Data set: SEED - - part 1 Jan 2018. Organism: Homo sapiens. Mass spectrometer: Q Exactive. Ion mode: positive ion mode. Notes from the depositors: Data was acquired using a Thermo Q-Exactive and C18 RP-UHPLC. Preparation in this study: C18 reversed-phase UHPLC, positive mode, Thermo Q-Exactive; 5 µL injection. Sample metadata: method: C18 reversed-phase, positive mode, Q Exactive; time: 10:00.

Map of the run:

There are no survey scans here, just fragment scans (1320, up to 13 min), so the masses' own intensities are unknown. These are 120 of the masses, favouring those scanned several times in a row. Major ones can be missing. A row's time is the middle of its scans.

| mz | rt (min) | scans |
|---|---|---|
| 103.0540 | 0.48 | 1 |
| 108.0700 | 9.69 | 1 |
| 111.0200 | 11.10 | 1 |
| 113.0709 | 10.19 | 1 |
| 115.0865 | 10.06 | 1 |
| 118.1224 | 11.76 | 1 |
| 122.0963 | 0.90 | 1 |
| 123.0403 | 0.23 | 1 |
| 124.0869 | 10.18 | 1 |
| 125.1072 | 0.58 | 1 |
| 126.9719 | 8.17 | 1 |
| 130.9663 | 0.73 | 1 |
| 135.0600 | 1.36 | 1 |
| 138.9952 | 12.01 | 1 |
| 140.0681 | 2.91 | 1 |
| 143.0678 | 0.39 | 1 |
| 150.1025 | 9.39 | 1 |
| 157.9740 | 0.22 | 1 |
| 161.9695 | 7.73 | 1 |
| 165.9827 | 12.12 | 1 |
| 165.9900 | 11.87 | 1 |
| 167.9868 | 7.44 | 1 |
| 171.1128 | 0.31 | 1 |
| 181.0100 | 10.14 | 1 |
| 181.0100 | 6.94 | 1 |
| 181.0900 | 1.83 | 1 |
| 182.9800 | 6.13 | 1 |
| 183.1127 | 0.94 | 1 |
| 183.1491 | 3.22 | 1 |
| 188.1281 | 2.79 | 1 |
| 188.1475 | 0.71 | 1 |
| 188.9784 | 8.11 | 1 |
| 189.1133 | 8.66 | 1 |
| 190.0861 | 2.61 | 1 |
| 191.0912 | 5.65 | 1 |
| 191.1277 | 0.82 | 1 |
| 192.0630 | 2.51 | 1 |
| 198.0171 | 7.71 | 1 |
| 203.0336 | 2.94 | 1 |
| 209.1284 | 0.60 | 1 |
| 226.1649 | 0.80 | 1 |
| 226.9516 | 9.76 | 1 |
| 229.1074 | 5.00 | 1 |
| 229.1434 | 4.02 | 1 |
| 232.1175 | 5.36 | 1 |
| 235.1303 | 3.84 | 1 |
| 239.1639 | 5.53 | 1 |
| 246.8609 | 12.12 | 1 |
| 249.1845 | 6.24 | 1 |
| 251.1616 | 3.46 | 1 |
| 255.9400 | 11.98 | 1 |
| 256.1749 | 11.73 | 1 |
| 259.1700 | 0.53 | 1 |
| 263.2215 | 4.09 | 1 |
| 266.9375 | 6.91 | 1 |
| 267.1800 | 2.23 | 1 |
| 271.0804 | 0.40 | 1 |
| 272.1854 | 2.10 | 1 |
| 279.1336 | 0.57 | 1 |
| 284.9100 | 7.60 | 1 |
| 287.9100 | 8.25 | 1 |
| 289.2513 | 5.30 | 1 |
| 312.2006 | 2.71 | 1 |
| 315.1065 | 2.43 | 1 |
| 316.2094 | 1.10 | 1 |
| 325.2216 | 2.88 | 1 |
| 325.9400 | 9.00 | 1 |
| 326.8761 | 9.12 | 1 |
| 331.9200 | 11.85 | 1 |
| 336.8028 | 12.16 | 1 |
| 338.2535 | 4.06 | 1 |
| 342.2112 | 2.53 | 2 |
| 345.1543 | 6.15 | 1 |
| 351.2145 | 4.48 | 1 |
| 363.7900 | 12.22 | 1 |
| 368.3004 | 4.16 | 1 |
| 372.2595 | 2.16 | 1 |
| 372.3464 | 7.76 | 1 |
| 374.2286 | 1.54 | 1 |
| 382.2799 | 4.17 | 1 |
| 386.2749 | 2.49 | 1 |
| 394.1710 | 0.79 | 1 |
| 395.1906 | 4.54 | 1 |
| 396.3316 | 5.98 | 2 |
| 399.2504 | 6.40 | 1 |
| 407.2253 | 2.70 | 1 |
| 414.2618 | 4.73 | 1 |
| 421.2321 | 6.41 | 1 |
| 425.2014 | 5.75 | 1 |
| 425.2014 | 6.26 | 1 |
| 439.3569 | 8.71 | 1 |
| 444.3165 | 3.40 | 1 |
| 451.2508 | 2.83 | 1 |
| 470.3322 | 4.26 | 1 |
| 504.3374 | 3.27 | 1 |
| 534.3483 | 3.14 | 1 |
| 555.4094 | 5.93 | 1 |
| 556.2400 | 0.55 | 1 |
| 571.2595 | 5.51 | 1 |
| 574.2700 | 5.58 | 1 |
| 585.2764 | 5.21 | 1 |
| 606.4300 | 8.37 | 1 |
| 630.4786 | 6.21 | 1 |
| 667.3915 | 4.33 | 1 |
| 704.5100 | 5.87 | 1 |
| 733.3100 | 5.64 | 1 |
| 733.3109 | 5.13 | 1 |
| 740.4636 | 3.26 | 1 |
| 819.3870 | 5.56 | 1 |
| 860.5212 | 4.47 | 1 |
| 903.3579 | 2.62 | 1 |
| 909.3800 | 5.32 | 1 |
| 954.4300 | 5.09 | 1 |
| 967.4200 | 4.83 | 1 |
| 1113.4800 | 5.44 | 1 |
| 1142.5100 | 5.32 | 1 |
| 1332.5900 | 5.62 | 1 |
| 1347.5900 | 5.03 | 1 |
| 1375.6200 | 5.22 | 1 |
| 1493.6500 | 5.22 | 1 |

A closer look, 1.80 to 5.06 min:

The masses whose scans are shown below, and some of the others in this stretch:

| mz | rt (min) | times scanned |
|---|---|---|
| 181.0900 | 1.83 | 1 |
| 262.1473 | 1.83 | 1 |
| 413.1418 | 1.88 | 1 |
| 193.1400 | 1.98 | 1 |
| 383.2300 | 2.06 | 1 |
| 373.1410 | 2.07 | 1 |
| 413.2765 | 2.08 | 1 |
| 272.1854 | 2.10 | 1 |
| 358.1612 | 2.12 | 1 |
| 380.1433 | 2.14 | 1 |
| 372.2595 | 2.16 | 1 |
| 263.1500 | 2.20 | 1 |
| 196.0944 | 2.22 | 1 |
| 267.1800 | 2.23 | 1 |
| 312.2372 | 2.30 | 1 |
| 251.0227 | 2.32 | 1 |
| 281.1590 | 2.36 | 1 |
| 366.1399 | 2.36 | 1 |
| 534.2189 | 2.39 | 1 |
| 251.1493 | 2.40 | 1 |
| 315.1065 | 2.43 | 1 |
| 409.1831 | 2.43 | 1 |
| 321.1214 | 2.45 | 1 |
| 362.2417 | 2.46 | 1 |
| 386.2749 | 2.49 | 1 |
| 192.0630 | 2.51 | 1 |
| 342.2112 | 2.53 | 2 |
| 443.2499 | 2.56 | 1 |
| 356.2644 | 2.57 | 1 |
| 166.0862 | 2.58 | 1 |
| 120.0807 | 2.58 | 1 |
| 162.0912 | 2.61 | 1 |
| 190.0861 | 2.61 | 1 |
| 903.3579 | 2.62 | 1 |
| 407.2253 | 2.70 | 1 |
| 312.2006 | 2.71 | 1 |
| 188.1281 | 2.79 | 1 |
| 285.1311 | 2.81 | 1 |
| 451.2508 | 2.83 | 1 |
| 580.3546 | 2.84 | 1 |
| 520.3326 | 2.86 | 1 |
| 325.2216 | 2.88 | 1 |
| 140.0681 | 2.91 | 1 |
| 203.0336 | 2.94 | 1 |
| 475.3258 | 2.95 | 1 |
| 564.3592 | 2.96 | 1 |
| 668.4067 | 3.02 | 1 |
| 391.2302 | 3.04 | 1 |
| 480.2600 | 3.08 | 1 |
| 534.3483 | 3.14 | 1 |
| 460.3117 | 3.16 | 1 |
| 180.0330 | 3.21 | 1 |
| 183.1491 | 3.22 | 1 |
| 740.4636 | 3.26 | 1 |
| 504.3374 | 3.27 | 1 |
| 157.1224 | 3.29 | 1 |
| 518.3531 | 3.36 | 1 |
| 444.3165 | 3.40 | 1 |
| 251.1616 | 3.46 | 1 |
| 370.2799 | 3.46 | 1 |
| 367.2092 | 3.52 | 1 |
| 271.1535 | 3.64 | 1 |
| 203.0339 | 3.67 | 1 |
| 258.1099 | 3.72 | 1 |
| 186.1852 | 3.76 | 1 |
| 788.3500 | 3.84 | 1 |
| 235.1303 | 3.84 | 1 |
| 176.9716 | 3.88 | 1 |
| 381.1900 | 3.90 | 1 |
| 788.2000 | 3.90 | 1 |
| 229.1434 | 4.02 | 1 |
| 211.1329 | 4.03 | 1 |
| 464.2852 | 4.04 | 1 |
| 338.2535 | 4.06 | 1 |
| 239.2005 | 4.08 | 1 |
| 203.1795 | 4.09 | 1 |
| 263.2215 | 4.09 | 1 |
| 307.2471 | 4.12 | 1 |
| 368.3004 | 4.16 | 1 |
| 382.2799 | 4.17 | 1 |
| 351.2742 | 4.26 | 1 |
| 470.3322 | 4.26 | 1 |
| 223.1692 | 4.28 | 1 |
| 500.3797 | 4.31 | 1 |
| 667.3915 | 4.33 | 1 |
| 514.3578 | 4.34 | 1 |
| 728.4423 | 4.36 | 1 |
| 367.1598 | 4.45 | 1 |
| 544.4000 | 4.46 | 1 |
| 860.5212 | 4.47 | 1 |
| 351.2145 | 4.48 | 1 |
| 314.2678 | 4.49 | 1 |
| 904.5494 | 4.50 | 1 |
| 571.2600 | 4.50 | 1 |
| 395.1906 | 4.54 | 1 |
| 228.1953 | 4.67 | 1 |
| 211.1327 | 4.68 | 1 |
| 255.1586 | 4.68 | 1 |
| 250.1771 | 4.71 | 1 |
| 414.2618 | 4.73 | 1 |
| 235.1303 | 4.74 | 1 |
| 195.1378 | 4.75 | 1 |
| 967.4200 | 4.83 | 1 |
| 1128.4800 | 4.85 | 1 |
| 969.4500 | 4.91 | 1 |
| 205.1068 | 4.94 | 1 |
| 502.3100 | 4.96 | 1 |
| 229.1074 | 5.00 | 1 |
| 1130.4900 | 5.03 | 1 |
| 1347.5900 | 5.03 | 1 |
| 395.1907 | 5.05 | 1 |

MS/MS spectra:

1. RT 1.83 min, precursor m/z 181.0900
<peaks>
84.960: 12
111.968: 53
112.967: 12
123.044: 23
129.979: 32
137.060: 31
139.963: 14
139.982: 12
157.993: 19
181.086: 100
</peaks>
No confident match or formula.

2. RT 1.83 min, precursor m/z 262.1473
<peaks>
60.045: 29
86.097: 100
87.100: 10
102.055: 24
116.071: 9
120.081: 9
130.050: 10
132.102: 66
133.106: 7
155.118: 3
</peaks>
Ion formula probably C12H24NO3S+. This spectrum alone may not be enough to confirm it. (p = 0.76).
Annotated peaks:
m/z 60.045 C2H6NO+
m/z 86.097 C5H12N+
m/z 102.055 C4H8NO2+
m/z 116.071 C5H10NO2+
m/z 120.081 C8H10N+
m/z 130.050 C5H8NO3+
m/z 132.102 C6H14NO2+

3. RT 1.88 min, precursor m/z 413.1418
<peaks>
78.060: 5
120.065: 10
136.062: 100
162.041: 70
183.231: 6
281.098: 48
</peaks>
[M+H]+ of C15H20N6O8, probably N6-Threonylcarbamoyladenosine, CC(O)C(NC(=O)Nc1ncnc2c1ncn2C1OC(CO)C(O)C1O)C(=O)O. (p = 0.76). Class: Purine nucleosides.
Annotated peaks:
m/z 120.065 C4H10NO3+ (*NC(C(=O)O)C(C)O)
m/z 136.062 C5H6N5+ protonated adenine
m/z 162.041 C6H4N5O+
m/z 281.098 C9H17N2O8+
Structure candidates for C15H20N6O8 [M+H]+, most likely first:
N6-Threonylcarbamoyladenosine, CC(O)C(NC(=O)Nc1ncnc2c1ncn2C1OC(CO)C(O)C1O)C(=O)O (0.76)
something else (0.24)

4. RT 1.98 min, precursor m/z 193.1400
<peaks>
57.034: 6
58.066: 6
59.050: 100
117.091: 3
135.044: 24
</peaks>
Unknown.

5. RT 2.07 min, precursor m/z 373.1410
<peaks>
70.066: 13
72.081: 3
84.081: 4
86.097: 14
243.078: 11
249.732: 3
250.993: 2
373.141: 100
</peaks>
Low-mass fragments fit 86.097 C5H12N+, 84.081 C5H10N+, 72.081 C4H10N+, 70.066 C4H8N+. Possible markers: 86.097 (leucine or isoleucine immonium), 84.081 (lysine or pipecolate immonium), 70.066 (proline immonium).

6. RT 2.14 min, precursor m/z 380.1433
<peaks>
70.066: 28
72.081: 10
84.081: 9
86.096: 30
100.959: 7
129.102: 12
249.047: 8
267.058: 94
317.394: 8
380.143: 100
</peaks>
Ion C15H23N3NaO7+, likely [M+Na]+ of C15H23N3O7; structure open. This scan alone may not settle the call. (p = 0.89).
Annotated peaks:
m/z 70.066 C4H8N+
m/z 72.081 C4H10N+
m/z 84.081 C5H10N+
m/z 86.096 C5H12N+
m/z 129.102 C6H13N2O+
m/z 267.058 C9H12N2NaO6+
m/z 380.143 C15H23N3NaO7+ precursor
Structure candidates for C15H23N3O7 [M+Na]+, most likely first:
CCC(C)C(NC(=O)C(CC(=O)O)NC(=O)C1CCC(=O)N1)C(=O)O (in silico) (0.08)
CC(C)CC(NC(=O)C(CC(=O)O)NC(=O)C1CCC(=O)N1)C(=O)O (in silico) (0.07)
something else (0.85)

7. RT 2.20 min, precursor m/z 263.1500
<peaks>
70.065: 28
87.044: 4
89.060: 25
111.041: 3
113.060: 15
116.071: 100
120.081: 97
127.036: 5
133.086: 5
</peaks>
Low-mass fragments fit 120.081 C8H10N+, 116.071 C5H10NO2+, 113.060 C6H9O2+, 89.060 C4H9O2+, 70.065 C4H8N+. Possible markers: 120.081 (phenylalanine immonium), 89.060 (polyethylene glycol unit), 70.065 (proline immonium). Tentative formulas, best first: C13H19N4O2+, score 0.33.

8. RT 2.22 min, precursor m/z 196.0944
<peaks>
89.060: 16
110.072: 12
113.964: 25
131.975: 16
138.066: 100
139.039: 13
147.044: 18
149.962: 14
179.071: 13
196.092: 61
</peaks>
Composition C8H15NNaO3+; not identified further. Another ion of the same compound would help confirm this.

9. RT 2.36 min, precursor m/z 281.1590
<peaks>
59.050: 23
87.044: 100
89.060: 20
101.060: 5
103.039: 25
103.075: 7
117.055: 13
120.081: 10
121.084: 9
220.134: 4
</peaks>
Low-mass fragments fit 120.081 C8H10N+, 117.055 C5H9O3+, 103.075 C5H11O2+, 103.039 C4H7O3+, 89.060 C4H9O2+, 87.044 C4H7O2+, 59.050 C3H7O+. Possible markers: 89.060 (polyethylene glycol unit). Tentative formulas, best first: C12H25O7+, score 0.39.

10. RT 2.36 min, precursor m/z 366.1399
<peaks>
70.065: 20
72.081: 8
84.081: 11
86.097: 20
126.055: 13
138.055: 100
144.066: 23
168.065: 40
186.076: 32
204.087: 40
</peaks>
Tentatively Gal.beta.1-4GlcNAc, CC(=O)NC1C(O)OC(CO)C(OC2OC(CO)C(O)C(O)C2O)C1O or a related isomer (C14H25NO11, [M+H-H2O]+). (p = 0.63).
Annotated peaks:
m/z 70.065 C4H8N+
m/z 72.081 C4H10N+
m/z 84.081 C5H10N+
m/z 86.097 C5H12N+
m/z 126.055 C6H8NO2+
m/z 138.055 C7H8NO2+
m/z 144.066 C6H10NO3+
m/z 168.065 C8H10NO3+
m/z 186.076 C8H12NO4+
m/z 204.087 C8H14NO5+

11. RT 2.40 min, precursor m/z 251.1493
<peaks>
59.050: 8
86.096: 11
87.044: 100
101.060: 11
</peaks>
Low-mass fragments fit 101.060 C5H9O2+, 87.044 C4H7O2+, 86.096 C5H12N+, 59.050 C3H7O+.

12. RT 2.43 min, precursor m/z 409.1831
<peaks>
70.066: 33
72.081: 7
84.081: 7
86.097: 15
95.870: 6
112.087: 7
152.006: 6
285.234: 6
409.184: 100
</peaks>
Low-mass fragments fit 112.087 C5H10N3+, 86.097 C5H12N+, 84.081 C5H10N+, 72.081 C4H10N+, 70.066 C4H8N+. Possible markers: 86.097 (leucine or isoleucine immonium), 84.081 (lysine or pipecolate immonium), 70.066 (proline immonium). Tentative formulas, best first: C17H25N6O6+, score 0.20.

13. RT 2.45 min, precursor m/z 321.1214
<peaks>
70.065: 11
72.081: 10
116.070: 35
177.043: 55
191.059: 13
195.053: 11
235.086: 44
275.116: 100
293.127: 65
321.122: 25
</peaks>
Precursor loses CO to 293.127, CH2O2 to 275.116. Low-mass fragments fit 116.070 C5H10NO2+, 72.081 C4H10N+, 70.065 C4H8N+.

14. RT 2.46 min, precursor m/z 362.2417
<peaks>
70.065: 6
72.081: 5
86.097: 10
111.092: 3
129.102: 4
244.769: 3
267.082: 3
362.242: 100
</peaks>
Ion C18H33N3NaO3+, likely [M+Na]+ of C18H33N3O3; structure open. Another ion of the same compound would help confirm this. (p = 0.76).
Annotated peaks:
m/z 70.065 C4H8N+
m/z 72.081 C4H10N+
m/z 86.097 C5H12N+
m/z 111.092 C6H11N2+
m/z 129.102 C6H13N2O+
m/z 362.242 C18H33N3NaO3+ precursor

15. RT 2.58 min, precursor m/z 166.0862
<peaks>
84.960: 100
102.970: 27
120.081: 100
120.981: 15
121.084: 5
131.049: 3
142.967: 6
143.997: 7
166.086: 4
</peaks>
Composition C9H12NO2+; not identified further. Possibly formed in the source. Much of the strong signal is not assigned to this ion.

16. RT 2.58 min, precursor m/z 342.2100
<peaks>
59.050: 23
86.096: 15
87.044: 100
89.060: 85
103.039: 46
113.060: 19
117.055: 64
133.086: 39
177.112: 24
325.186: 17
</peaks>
Low-mass fragments fit 133.086 C6H13O3+, 117.055 C5H9O3+, 113.060 C6H9O2+, 103.039 C4H7O3+, 89.060 C4H9O2+, 87.044 C4H7O2+, 86.096 C5H12N+. Possible markers: 133.086 (polyethylene glycol unit), 89.060 (polyethylene glycol unit).

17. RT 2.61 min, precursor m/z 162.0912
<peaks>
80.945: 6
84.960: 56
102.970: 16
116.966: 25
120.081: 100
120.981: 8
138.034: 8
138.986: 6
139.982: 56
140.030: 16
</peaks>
Ion formula probably C10H12NO+. Possibly formed in the source. Much of the strong signal is not assigned to this ion.

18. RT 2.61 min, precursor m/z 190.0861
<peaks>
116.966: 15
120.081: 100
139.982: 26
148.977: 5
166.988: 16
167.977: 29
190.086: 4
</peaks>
Tentatively N-acetylphenylalanine, CC(=O)NC(Cc1ccccc1)C(=O)O (C11H13NO3, [M+H-H2O]+). (p = 0.59).
Annotated peaks:
m/z 120.081 C8H10N+
m/z 190.086 C11H12NO2+ precursor
Structure candidates, most likely first:
N-acetylphenylalanine, CC(=O)NC(Cc1ccccc1)C(=O)O as [M+H-H2O]+ (0.59)
4-benzyl-2-methyl-4H-1,3-oxazol-5-one, CC1=NC(Cc2ccccc2)C(=O)O1 as [M+H]+ (0.07)
something else (0.34)

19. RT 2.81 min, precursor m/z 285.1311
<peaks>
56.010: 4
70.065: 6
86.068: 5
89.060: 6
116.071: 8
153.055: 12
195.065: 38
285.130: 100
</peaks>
Low-mass fragments fit 116.071 C5H10NO2+, 89.060 C4H9O2+, 70.065 C4H8N+. Possible markers: 89.060 (polyethylene glycol unit).

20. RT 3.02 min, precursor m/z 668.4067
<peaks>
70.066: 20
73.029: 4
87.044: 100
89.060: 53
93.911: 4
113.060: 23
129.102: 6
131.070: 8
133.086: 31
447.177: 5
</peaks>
Low-mass fragments fit 133.086 C6H13O3+, 131.070 C6H11O3+, 129.102 C6H13N2O+, 113.060 C6H9O2+, 89.060 C4H9O2+, 87.044 C4H7O2+, 70.066 C4H8N+. Possible markers: 133.086 (polyethylene glycol unit), 89.060 (polyethylene glycol unit), 70.066 (proline immonium).

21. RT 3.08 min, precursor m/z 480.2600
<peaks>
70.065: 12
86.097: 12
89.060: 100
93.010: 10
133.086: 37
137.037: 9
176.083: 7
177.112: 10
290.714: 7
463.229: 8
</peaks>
Low-mass fragments fit 133.086 C6H13O3+, 89.060 C4H9O2+, 86.097 C5H12N+, 70.065 C4H8N+. Possible markers: 133.086 (polyethylene glycol unit), 89.060 (polyethylene glycol unit).

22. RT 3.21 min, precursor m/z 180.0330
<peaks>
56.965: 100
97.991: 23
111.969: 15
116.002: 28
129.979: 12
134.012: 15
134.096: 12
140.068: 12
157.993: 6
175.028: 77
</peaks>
Probably not a sample metabolite as such: calcium adduct ion, CaC7H10NO2+. (p = 0.52)

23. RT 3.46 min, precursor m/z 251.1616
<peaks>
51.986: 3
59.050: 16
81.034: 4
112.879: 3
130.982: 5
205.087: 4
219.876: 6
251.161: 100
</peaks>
Low-mass fragments fit 59.050 C3H7O+.

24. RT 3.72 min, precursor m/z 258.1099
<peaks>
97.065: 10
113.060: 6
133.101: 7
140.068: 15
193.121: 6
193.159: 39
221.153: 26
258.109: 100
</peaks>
Low-mass fragments fit 133.101 C10H13+, 113.060 C6H9O2+, 97.065 C6H9O+.

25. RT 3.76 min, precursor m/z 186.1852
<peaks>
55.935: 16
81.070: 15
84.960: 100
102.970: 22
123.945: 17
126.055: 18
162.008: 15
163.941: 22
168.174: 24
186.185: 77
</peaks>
Ion formula probably C11H24NO+. Much of the strong signal is not assigned to this ion.

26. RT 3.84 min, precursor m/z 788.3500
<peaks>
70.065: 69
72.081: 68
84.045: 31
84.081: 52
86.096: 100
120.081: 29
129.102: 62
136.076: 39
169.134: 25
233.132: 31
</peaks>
Low-mass fragments fit 169.134 C9H17N2O+, 136.076 C8H10NO+, 129.102 C6H13N2O+, 120.081 C8H10N+, 86.096 C5H12N+, 84.081 C5H10N+, 84.045 C4H6NO+, 72.081 C4H10N+, 70.065 C4H8N+. Possible markers: 136.076 (tyrosine immonium), 120.081 (phenylalanine immonium), 86.096 (leucine or isoleucine immonium).

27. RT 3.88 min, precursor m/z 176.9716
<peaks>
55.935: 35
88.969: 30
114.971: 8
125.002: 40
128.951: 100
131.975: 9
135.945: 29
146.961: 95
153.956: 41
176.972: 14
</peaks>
Reads as inorganic or metal-containing ion. (p = 0.80)

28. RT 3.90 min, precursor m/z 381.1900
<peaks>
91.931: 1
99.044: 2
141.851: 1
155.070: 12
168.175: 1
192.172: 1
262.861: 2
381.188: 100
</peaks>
Low-mass fragments fit 168.175 C11H22N+, 99.044 C5H7O2+.

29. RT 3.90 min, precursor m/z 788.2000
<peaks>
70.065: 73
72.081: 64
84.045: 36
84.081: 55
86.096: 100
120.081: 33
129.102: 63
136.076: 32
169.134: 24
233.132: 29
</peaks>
Low-mass fragments fit 169.134 C9H17N2O+, 136.076 C8H10NO+, 129.102 C6H13N2O+, 120.081 C8H10N+, 86.096 C5H12N+, 84.081 C5H10N+, 84.045 C4H6NO+, 72.081 C4H10N+, 70.065 C4H8N+. Possible markers: 136.076 (tyrosine immonium), 120.081 (phenylalanine immonium), 86.096 (leucine or isoleucine immonium).

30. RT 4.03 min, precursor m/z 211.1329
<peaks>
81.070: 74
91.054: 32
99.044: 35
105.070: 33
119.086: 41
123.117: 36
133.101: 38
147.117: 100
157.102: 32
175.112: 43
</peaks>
A weak lead: FA 12:2;O2, C12H20O4, [M+H-H2O]+. (p = 0.57).
Annotated peaks:
m/z 81.070 C6H9+
m/z 91.054 C7H7+
m/z 99.044 C5H7O2+
m/z 105.070 C8H9+
m/z 119.086 C9H11+
m/z 123.117 C9H15+
m/z 133.101 C10H13+
m/z 147.117 C11H15+
m/z 157.102 C12H13+
m/z 175.112 C12H15O+

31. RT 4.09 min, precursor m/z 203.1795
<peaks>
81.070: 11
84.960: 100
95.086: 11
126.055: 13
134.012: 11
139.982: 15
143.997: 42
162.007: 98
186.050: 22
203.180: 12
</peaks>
Composition C15H23+; not identified further. Possibly formed in the source. Much of the strong signal is not assigned to this ion.

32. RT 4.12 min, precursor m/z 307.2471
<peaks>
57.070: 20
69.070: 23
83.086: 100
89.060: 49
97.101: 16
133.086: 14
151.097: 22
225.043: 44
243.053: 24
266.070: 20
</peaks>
Ion C16H35O5+, likely [M+H]+ of C16H34O5; structure open. (p = 0.88).
Annotated peaks:
m/z 57.070 C4H9+
m/z 69.070 C5H9+
m/z 83.086 C6H11+
m/z 89.060 C4H9O2+
m/z 97.101 C7H13+
m/z 133.086 C6H13O3+
m/z 151.097 C6H15O4+
Structure candidates for C16H34O5 [M+H]+, most likely first:
10-[2-[2-(2-hydroxyethoxy)ethoxy]ethoxy]decan-1-ol, OCCCCCCCCCCOCCOCCOCCO (in silico) (0.13)
something else (0.87)

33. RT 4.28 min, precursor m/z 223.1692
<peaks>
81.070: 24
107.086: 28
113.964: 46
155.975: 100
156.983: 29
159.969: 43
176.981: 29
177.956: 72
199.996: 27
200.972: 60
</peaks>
Ion formula probably C14H23O2+. Another ion of the same compound would help confirm this. Much of the strong signal is not assigned to this ion.

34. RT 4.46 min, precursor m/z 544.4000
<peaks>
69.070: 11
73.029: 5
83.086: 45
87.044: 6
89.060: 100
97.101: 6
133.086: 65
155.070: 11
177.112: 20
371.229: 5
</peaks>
Low-mass fragments fit 155.070 C8H11O3+, 133.086 C6H13O3+, 97.101 C7H13+, 89.060 C4H9O2+, 87.044 C4H7O2+, 83.086 C6H11+, 73.029 C3H5O2+, 69.070 C5H9+. Possible markers: 133.086 (polyethylene glycol unit), 89.060 (polyethylene glycol unit).

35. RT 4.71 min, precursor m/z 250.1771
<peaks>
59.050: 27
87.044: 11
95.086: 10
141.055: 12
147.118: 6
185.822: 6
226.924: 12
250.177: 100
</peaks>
Ion C13H25NNaO2+, likely [M+Na]+ of C13H25NO2; structure open. Another ion of the same compound would help confirm this. (p = 0.74).
Annotated peaks:
m/z 59.050 C3H7O+
m/z 87.044 C4H7O2+
m/z 95.086 C7H11+
m/z 250.177 C13H25NNaO2+ precursor

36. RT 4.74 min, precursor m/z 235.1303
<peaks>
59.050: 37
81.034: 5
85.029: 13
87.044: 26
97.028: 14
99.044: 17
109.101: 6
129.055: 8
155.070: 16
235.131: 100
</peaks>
Ion C12H20NaO3+, likely [M+Na]+ of C12H20O3; structure open. Another ion of the same compound would help confirm this. (p = 0.75).
Annotated peaks:
m/z 59.050 C3H7O+
m/z 81.034 C5H5O+
m/z 85.029 C4H5O2+
m/z 87.044 C4H7O2+
m/z 97.028 C5H5O2+
m/z 99.044 C5H7O2+
m/z 109.101 C8H13+
m/z 129.055 C6H9O3+
m/z 155.070 C8H11O3+
m/z 235.131 C12H20NaO3+ precursor

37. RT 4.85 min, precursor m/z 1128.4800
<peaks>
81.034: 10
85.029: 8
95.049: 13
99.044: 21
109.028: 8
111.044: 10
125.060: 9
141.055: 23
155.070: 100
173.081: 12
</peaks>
Low-mass fragments fit 173.081 C8H13O4+, 155.070 C8H11O3+, 141.055 C7H9O3+, 125.060 C7H9O2+, 111.044 C6H7O2+, 109.028 C6H5O2+, 99.044 C5H7O2+, 95.049 C6H7O+, 85.029 C4H5O2+, 81.034 C5H5O+.

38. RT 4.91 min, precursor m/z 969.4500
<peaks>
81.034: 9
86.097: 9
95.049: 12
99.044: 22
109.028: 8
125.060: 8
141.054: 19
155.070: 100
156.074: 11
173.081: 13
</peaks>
Low-mass fragments fit 173.081 C8H13O4+, 155.070 C8H11O3+, 141.054 C7H9O3+, 125.060 C7H9O2+, 109.028 C6H5O2+, 99.044 C5H7O2+, 95.049 C6H7O+, 86.097 C5H12N+, 81.034 C5H5O+.

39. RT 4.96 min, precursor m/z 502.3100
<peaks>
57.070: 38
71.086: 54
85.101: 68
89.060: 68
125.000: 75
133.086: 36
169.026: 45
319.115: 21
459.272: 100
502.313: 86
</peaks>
Low-mass fragments fit 133.086 C6H13O3+, 89.060 C4H9O2+, 85.101 C6H13+, 71.086 C5H11+, 57.070 C4H9+. Possible markers: 133.086 (polyethylene glycol unit), 89.060 (polyethylene glycol unit).

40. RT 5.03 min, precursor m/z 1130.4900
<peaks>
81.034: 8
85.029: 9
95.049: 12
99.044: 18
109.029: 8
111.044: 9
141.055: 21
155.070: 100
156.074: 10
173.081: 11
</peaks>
Low-mass fragments fit 173.081 C8H13O4+, 155.070 C8H11O3+, 141.055 C7H9O3+, 111.044 C6H7O2+, 109.029 C6H5O2+, 99.044 C5H7O2+, 95.049 C6H7O+, 85.029 C4H5O2+, 81.034 C5H5O+.

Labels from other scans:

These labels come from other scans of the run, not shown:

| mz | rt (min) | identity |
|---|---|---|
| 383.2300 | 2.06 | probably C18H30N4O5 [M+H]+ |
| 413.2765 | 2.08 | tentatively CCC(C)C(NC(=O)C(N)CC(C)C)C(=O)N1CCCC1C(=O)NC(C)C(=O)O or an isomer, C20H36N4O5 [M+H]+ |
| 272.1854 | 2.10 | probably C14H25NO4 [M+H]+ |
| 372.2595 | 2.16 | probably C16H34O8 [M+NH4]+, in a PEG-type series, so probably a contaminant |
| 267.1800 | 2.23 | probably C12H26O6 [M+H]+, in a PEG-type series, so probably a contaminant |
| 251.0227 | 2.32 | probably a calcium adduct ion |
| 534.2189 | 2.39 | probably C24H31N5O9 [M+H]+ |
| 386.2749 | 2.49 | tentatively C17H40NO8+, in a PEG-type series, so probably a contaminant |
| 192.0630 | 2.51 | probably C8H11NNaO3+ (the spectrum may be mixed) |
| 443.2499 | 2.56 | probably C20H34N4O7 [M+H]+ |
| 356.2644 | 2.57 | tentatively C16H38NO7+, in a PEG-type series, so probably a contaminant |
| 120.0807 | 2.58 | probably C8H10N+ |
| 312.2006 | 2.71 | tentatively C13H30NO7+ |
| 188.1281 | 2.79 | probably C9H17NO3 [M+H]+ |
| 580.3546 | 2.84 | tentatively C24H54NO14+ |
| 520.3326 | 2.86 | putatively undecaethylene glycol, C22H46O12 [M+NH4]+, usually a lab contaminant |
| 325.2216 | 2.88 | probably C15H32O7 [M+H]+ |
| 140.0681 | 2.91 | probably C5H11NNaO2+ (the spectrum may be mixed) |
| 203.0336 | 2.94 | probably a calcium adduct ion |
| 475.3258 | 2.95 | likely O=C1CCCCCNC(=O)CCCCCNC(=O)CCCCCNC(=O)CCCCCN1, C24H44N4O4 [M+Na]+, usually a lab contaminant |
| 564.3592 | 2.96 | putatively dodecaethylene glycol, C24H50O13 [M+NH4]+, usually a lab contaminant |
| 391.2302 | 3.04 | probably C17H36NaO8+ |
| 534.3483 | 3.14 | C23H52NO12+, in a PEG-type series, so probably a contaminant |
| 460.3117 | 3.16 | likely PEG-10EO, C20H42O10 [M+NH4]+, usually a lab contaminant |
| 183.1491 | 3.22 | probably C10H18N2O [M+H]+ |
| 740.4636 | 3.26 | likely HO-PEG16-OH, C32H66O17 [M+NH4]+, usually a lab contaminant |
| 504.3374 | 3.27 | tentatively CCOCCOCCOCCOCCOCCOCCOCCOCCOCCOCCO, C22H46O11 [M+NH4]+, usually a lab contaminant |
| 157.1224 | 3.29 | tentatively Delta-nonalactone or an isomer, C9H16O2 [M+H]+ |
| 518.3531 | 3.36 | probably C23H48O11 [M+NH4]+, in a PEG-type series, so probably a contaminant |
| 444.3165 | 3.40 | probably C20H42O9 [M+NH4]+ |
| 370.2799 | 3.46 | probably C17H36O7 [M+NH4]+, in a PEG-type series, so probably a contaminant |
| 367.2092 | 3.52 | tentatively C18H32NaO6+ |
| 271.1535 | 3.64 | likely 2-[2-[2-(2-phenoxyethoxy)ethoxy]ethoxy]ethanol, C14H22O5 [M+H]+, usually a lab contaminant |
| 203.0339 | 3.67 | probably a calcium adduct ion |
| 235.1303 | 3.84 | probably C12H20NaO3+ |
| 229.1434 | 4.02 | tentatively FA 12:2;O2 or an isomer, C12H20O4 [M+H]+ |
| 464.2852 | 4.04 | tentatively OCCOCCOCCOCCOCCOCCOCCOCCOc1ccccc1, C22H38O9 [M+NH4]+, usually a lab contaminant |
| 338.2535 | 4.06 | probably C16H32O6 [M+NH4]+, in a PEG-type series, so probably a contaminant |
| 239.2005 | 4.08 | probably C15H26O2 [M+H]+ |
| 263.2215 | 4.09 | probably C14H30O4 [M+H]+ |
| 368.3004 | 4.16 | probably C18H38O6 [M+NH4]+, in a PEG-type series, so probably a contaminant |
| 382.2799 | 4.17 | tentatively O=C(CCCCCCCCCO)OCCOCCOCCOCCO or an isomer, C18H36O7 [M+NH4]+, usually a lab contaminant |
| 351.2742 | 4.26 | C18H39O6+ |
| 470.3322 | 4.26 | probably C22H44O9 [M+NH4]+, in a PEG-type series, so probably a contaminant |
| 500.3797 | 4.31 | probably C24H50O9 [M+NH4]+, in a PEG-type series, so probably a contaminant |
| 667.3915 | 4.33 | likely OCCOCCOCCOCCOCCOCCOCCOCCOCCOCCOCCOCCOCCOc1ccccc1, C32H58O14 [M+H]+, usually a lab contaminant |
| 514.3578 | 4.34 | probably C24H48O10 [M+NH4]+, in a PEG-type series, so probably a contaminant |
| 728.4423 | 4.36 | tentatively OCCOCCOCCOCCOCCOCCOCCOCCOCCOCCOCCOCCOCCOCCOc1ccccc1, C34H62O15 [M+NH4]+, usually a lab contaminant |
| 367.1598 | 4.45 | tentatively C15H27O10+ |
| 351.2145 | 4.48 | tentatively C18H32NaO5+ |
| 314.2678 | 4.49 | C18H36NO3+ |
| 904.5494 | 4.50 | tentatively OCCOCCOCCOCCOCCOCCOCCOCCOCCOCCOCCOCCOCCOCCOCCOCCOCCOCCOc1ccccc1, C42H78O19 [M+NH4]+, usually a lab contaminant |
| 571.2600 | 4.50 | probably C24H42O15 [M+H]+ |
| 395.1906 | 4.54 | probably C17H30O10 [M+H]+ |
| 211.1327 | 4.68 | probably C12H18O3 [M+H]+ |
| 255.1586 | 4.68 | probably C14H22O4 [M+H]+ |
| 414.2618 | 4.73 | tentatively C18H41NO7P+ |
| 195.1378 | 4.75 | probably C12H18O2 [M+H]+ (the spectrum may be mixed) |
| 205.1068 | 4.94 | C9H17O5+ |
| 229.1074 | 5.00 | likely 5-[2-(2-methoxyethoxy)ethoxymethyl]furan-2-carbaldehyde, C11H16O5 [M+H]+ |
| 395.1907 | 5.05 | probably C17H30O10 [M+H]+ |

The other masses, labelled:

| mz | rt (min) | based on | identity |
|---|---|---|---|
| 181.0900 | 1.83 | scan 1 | unassigned |
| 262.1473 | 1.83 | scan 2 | tentatively C12H24NO3S+ |
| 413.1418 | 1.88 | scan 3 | likely N6-Threonylcarbamoyladenosine, C15H20N6O8 [M+H]+ |
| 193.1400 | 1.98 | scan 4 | unassigned |
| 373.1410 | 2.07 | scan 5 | unassigned |
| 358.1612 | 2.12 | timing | probably [M+H]+ of the molecule that gives 380.1433 (C15H23N3O7) |
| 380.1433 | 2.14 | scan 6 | probably C15H23N3O7 [M+Na]+ |
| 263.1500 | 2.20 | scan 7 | unassigned |
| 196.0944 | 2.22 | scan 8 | probably C8H15NNaO3+ |
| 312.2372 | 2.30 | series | likely an ethoxylated polymer, one of a series with steps of C2H4O |
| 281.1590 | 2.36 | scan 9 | unassigned |
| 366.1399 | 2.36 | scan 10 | tentatively Gal.beta.1-4GlcNAc or an isomer, C14H25NO11 [M+H-H2O]+ |
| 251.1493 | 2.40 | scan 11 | unassigned |
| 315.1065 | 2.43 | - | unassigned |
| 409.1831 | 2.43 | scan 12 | unassigned |
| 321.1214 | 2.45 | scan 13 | unassigned |
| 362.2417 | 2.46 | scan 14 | probably C18H33N3O3 [M+Na]+ |
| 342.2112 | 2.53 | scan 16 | unassigned |
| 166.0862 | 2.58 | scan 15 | probably C9H12NO2+ (the spectrum may be mixed) |
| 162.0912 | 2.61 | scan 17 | tentatively C10H12NO+ (the spectrum may be mixed) |
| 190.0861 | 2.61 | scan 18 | tentatively N-acetylphenylalanine, C11H13NO3 [M+H-H2O]+ |
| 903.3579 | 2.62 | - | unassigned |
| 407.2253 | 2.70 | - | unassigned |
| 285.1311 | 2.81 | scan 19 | unassigned |
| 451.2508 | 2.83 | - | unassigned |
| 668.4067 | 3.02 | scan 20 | unassigned |
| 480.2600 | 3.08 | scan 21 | unassigned |
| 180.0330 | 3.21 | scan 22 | probably a calcium adduct ion |
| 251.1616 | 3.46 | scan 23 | unassigned |
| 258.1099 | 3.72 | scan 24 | unassigned |
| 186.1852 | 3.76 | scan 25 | tentatively C11H24NO+ (the spectrum may be mixed) |
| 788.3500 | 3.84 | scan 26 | unassigned |
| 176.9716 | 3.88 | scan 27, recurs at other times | probably an inorganic or metal-containing ion (perhaps background, or a peak's tail) |
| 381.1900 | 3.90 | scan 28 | unassigned |
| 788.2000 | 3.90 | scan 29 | unassigned |
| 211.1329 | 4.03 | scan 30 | tentatively FA 12:2;O2, C12H20O4 [M+H-H2O]+ |
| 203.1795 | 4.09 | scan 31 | probably C15H23+ (the spectrum may be mixed) |
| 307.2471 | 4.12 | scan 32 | probably C16H34O5 [M+H]+ |
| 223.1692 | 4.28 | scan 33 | tentatively C14H23O2+ (the spectrum may be mixed) |
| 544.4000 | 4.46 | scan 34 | unassigned |
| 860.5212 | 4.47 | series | likely an ethoxylated polymer, one of a series with steps of C2H4O |
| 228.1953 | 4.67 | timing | probably [M+H]+ of the molecule that gives 250.1771 (C13H25NO2) |
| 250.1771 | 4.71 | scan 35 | probably C13H25NO2 [M+Na]+ |
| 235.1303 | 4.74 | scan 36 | probably C12H20O3 [M+Na]+ |
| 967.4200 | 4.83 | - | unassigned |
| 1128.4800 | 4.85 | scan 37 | unassigned |
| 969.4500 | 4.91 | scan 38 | unassigned |
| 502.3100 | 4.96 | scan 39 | unassigned |
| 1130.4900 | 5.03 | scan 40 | unassigned |
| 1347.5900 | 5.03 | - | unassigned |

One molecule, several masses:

- At 2.14 min, 2 masses probably come from one molecule, C15H23N3O7: 380.1433 [M+Na]+ and 358.1612 [M+H]+.
- At 4.71 min, 2 masses probably come from one molecule, C13H25NO2: 250.1771 [M+Na]+ and 228.1953 [M+H]+.